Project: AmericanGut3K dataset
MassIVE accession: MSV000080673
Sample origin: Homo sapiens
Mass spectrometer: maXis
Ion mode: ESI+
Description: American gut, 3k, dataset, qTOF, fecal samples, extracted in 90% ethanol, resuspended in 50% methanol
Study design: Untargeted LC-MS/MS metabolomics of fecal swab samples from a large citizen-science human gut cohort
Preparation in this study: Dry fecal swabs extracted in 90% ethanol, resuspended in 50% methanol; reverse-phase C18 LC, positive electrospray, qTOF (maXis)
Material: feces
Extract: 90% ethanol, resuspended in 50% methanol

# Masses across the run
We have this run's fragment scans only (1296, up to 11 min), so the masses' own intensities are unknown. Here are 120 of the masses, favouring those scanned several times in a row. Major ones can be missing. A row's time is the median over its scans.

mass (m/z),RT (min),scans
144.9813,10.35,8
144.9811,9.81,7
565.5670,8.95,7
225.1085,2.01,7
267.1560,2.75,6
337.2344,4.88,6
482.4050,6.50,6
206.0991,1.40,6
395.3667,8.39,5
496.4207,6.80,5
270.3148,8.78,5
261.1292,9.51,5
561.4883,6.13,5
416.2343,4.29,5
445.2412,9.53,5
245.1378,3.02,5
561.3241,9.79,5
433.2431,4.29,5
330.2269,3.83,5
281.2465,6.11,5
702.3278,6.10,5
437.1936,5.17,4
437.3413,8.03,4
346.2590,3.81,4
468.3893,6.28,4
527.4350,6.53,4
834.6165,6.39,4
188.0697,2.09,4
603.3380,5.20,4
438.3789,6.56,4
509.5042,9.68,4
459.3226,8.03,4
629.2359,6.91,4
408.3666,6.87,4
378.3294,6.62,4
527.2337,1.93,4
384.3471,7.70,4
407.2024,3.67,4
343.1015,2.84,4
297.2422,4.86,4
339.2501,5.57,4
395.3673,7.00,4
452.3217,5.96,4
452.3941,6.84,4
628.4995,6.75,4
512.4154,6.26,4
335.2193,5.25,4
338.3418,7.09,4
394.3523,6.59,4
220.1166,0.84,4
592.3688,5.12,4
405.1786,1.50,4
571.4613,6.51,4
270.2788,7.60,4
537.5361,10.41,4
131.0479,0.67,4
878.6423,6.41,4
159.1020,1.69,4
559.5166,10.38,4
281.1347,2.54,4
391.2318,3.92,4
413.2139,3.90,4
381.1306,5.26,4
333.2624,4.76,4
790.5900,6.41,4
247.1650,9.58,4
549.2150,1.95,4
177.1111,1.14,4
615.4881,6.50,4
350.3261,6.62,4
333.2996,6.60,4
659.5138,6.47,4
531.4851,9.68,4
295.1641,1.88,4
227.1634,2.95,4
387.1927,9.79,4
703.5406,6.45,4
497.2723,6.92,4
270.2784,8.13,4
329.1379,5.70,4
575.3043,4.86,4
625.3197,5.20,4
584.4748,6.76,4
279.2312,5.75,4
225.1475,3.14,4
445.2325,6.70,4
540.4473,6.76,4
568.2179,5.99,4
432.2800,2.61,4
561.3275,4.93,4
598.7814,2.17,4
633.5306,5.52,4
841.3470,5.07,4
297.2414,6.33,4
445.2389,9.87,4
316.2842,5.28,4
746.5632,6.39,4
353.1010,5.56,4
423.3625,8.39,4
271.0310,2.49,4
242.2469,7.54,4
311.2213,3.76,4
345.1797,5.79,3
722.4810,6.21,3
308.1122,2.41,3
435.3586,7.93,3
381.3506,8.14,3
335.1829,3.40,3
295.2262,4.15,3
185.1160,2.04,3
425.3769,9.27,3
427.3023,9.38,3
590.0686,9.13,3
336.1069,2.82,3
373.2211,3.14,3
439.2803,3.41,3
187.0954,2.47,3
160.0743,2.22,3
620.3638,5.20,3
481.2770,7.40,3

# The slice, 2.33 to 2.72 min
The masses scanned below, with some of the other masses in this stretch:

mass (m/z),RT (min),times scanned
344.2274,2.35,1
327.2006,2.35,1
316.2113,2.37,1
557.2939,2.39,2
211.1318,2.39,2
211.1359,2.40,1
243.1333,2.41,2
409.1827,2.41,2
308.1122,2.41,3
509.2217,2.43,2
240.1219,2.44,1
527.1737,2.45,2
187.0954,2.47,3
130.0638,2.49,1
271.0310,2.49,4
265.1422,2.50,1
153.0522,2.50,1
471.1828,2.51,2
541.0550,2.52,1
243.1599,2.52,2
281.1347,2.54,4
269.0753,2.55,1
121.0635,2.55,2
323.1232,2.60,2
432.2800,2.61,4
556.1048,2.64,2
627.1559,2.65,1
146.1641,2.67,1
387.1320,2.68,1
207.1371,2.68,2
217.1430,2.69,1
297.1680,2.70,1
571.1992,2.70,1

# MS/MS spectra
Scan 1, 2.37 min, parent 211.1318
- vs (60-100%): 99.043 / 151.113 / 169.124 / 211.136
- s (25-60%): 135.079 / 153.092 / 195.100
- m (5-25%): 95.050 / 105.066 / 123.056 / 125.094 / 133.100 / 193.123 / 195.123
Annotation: Small ions: 153.092 C9H13O2+, 133.100 C10H13+.

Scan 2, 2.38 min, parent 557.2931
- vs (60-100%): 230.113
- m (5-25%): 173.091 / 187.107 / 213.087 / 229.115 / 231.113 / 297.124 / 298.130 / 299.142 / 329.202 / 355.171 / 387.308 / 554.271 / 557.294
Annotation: No confident match or formula.

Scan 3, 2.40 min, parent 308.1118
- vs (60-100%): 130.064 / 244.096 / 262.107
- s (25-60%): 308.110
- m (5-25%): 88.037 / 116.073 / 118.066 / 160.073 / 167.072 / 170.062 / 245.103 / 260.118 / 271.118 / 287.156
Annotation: Likely formula C15H17NO6 ([M+H]+, ion C15H18NO6+).
Fragment ions: 130.064 C9H8N+ (loss of C6H10O6); 244.096 C14H14NO3+ (loss of CH2O2 + H2O); 262.107 C14H16NO4+ (loss of CH2O2); 308.110 precursor

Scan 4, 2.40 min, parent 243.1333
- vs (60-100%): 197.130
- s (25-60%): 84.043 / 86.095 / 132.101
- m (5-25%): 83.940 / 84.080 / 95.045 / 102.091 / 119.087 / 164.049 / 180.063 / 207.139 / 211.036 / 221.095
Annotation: Likely formula C11H18N2O4 ([M+H]+, ion C11H19N2O4+).

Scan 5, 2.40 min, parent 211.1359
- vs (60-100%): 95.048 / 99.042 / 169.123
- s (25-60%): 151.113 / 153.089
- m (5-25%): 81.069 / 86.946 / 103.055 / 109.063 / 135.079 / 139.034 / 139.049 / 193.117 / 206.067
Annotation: Unassigned.

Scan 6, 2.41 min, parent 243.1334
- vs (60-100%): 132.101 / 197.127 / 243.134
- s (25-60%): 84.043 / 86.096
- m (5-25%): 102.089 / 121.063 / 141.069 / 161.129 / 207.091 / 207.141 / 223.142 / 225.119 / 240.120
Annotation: Likely formula C11H18N2O4 ([M+H]+, ion C11H19N2O4+).

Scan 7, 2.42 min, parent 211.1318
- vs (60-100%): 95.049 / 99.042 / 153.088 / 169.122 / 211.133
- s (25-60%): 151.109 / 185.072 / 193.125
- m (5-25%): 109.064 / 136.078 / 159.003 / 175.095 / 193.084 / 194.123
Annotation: Best ion formula, uncertain: C12H19O3+. A better scan would help confirm this.

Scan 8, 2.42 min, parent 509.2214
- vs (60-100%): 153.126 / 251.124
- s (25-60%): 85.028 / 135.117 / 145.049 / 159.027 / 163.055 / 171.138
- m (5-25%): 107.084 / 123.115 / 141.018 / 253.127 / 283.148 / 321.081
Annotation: Best ion formula, uncertain: C22H37O13+.

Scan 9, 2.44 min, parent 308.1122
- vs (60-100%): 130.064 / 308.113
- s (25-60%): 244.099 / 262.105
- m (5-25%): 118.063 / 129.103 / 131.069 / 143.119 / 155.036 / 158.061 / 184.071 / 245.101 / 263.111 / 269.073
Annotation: Ion formula C15H18NO6+; adduct and structure open. A better scan would help confirm this.

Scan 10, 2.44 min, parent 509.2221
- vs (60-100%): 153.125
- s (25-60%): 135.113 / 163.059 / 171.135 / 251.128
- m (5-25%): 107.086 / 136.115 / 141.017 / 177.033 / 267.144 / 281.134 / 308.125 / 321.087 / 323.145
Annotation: Small ions: 107.086 C8H11+.

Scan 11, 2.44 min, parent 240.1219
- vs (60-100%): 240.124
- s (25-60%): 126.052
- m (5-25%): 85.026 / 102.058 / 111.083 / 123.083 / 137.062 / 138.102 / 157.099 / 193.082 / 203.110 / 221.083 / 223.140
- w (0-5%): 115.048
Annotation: Best ion formula, uncertain: C12H18NO4+. This spectrum alone may not be enough to confirm it.

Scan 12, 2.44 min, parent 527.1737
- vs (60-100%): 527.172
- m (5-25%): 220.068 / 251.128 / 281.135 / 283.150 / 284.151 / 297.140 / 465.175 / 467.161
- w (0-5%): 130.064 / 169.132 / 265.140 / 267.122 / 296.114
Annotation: No confident match or formula.

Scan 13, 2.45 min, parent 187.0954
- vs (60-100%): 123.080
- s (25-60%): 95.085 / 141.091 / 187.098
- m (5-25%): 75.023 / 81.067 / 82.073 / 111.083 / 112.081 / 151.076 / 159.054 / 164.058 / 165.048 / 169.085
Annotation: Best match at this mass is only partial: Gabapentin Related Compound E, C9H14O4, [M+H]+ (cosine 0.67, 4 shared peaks). Ranked ion formulas (unconfirmed): C9H15O4+ 0.79. Top candidate: [M+H]+ of C9H14O4. Under C9H15O4+: fragments: 169.085 C9H13O3+, 141.091 C8H13O2+, 123.080 C8H11O+, 95.085 C7H11+. Losses from the precursor: H2O to 169.085, CH2O2 to 141.091, CH2O2 + H2O to 123.080.

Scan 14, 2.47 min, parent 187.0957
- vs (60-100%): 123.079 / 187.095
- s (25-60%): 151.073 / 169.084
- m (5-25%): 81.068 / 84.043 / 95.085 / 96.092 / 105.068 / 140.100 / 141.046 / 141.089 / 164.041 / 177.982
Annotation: Ion formula C9H15O4+; adduct and structure open. A better scan would help confirm this.

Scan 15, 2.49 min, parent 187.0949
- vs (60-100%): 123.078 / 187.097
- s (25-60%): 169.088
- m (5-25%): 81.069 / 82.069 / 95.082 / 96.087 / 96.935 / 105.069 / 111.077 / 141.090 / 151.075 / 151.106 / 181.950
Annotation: Losses from the precursor: CH2O2 to 141.090, CH2O2 + H2O to 123.078. Small ions: 81.069 C6H9+.

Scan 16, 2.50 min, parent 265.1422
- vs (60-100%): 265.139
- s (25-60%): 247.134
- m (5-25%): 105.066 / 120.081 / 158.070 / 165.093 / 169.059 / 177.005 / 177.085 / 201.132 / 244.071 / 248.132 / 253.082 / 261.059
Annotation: Small ions: 158.070 C9H8N3+, 120.081 C8H10N+. Often a marker: 120.081 (phenylalanine immonium); isomers are possible.

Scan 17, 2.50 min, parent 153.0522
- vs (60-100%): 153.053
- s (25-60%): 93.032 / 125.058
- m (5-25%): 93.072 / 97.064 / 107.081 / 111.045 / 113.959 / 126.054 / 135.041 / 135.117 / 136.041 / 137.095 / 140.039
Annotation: Losses from the precursor: H2O to 135.041, CO to 125.058, C2H4O2 to 93.032. Small ions: 111.045 C6H7O2+.

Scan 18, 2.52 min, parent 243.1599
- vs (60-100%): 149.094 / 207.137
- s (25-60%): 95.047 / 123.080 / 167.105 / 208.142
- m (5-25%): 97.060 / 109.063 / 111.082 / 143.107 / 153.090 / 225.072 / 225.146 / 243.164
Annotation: Best ion formula, uncertain: C13H23O4+.

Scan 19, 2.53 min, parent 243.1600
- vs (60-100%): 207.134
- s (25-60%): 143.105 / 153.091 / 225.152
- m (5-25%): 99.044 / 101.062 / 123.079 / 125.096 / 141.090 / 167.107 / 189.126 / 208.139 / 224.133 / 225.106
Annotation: Best ion formula, uncertain: C13H23O4+. Some main peaks are unassigned, so the spectrum may be mixed.

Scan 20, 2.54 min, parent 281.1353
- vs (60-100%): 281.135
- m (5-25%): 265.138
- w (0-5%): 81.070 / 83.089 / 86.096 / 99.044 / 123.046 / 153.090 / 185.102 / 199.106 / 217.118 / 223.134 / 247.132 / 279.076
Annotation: Losses from the precursor: CH2O2 + H2O to 217.118. Small ions: 86.096 C5H12N+, 81.070 C6H9+. Often a marker: 86.096 (leucine or isoleucine immonium); isomers are possible.

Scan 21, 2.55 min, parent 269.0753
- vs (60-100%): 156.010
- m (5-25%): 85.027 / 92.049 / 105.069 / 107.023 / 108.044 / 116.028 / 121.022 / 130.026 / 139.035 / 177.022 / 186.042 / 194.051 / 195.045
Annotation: Small ions: 92.049 C6H6N+.

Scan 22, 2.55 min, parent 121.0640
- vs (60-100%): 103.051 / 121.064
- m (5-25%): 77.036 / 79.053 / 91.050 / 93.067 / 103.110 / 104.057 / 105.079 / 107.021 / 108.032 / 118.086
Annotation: Best ion formula, uncertain: C8H9O+. A better scan would help confirm this.

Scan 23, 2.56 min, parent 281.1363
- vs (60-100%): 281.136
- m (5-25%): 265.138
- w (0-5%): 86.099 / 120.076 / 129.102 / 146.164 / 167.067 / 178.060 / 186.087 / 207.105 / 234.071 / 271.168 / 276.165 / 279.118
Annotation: Small ions: 146.164 C7H20N3+.

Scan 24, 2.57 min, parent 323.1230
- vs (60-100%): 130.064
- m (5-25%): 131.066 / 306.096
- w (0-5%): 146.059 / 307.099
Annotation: Formula only (level 4): ion C15H19N2O6+; adduct uncertain.
Fragment ions: 130.064 C9H8N+ (loss of C6H11NO6); 306.096 C15H16NO6+ (loss of NH3)

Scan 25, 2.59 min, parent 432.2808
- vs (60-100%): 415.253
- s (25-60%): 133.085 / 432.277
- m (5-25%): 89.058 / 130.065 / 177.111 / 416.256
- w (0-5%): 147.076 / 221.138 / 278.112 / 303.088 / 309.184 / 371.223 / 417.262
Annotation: [M+NH4]+ of C18H38O10, probably Nonaethylene glycol, OCCOCCOCCOCCOCCOCCOCCOCCOCCO.
Fragment ions: 133.085 C6H13O3+ (piece *CCOCCOCCO); 177.111 C8H17O4+ (piece *CCOCCOCCOCCO); 221.138 C10H21O5+ (piece *CCOCCOCCOCCOCCO); 415.253 C18H39O10+ (loss of NH3); 432.277 precursor
Chance of each structure for C18H38O10 [M+NH4]+: Nonaethylene glycol, OCCOCCOCCOCCOCCOCCOCCOCCOCCO 85%; none of these 15%

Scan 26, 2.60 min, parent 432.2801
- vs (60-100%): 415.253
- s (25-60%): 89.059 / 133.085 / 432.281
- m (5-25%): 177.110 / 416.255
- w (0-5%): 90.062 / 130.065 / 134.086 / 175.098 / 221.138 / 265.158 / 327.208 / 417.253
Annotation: [M+NH4]+ of C18H38O10, probably Nonaethylene glycol, OCCOCCOCCOCCOCCOCCOCCOCCOCCO.
Fragment ions: 89.059 C4H9O2+ (piece *CCOCCO); 133.085 C6H13O3+ (piece *CCOCCOCCO); 221.138 C10H21O5+ (piece *CCOCCOCCOCCOCCO); 415.253 C18H39O10+ (loss of NH3); 432.281 precursor
Chance of each structure for C18H38O10 [M+NH4]+: Nonaethylene glycol, OCCOCCOCCOCCOCCOCCOCCOCCOCCO 85%; none of these 15%

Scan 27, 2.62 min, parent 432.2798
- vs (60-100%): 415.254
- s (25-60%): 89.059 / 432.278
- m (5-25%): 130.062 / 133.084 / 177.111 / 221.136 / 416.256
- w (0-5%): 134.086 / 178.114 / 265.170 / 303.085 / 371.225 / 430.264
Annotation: [M+NH4]+ of C18H38O10; best candidate, uncertain: Nonaethylene glycol, OCCOCCOCCOCCOCCOCCOCCOCCOCCO. This ion alone may not settle the call.
Fragment ions: 89.059 C4H9O2+; 371.225 C16H35O9+ (loss of C2H7NO); 415.254 C18H39O10+ (loss of NH3); 432.278 precursor

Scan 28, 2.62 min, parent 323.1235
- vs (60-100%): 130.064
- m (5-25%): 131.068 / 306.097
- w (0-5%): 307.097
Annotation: Ranked ion formulas (unconfirmed): C13H21ClN4NaO2+ 0.11. Losses from the precursor: NH3 to 306.097.

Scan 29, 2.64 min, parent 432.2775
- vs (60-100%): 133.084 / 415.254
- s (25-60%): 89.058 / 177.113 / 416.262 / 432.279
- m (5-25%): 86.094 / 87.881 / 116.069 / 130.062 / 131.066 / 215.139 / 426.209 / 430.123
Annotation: Best ion formula, uncertain: C18H42NO10+. This spectrum alone may not be enough to confirm it.

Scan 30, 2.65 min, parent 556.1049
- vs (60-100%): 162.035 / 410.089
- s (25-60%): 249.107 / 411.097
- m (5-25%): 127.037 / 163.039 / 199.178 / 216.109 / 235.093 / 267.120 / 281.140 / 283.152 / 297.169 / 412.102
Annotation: Unassigned.

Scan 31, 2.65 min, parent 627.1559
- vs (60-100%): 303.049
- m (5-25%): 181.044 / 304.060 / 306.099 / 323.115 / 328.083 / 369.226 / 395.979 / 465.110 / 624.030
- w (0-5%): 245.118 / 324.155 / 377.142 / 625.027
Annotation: Likely formula C27H30O17 ([M+H]+, ion C27H31O17+). Class: Flavonoids.
Fragment ions: 245.118 C15H17O3+; 303.049 C15H11O7+; 377.142 C16H25O10+

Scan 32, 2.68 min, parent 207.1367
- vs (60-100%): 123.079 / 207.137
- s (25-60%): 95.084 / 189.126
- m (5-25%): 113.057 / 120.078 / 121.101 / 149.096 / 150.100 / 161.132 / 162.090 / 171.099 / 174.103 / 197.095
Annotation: Best ion formula, uncertain: C13H19O2+.

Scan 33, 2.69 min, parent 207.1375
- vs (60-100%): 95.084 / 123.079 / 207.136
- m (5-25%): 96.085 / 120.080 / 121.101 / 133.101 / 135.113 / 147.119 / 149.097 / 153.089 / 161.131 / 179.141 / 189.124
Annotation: Losses from the precursor: CO to 179.141, CH2O2 to 161.131. Small ions: 133.101 C10H13+, 121.101 C9H13+.

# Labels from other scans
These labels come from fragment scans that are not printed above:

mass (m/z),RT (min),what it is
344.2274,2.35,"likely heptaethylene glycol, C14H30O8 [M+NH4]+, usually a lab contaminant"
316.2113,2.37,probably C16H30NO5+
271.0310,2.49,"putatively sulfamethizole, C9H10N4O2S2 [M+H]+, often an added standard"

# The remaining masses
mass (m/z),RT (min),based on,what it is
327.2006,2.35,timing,"probably [M+H]+ of the molecule that gives 344.2274 (likely heptaethylene glycol), usually a lab contaminant"
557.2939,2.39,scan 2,unknown
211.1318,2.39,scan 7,tentatively C12H19O3+
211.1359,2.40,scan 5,unknown
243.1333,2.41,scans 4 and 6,probably C11H18N2O4 [M+H]+
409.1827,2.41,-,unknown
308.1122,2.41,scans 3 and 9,probably C15H17NO6 [M+H]+
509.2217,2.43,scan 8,tentatively C22H37O13+
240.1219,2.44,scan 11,tentatively C12H18NO4+
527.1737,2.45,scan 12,unknown
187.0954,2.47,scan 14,probably C9H15O4+
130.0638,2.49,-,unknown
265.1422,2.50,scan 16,unknown
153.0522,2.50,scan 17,unknown
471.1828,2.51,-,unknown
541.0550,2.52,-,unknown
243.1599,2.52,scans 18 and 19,tentatively C13H23O4+
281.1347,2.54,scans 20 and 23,unknown
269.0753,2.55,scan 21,unknown
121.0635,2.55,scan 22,tentatively C8H9O+
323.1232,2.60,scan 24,C15H19N2O6+
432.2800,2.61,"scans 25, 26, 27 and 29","likely Nonaethylene glycol, C18H38O10 [M+NH4]+, usually a lab contaminant"
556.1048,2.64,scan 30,unknown
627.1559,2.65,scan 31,probably C27H30O17 [M+H]+
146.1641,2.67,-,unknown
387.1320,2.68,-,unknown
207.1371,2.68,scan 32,tentatively C13H19O2+
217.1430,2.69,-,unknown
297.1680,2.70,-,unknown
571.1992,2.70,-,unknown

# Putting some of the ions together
- At 2.35 min, 2 masses probably come from one molecule, likely heptaethylene glycol (C14H30O8), usually a lab contaminant: 344.2274 [M+NH4]+ and 327.2006 [M+H]+.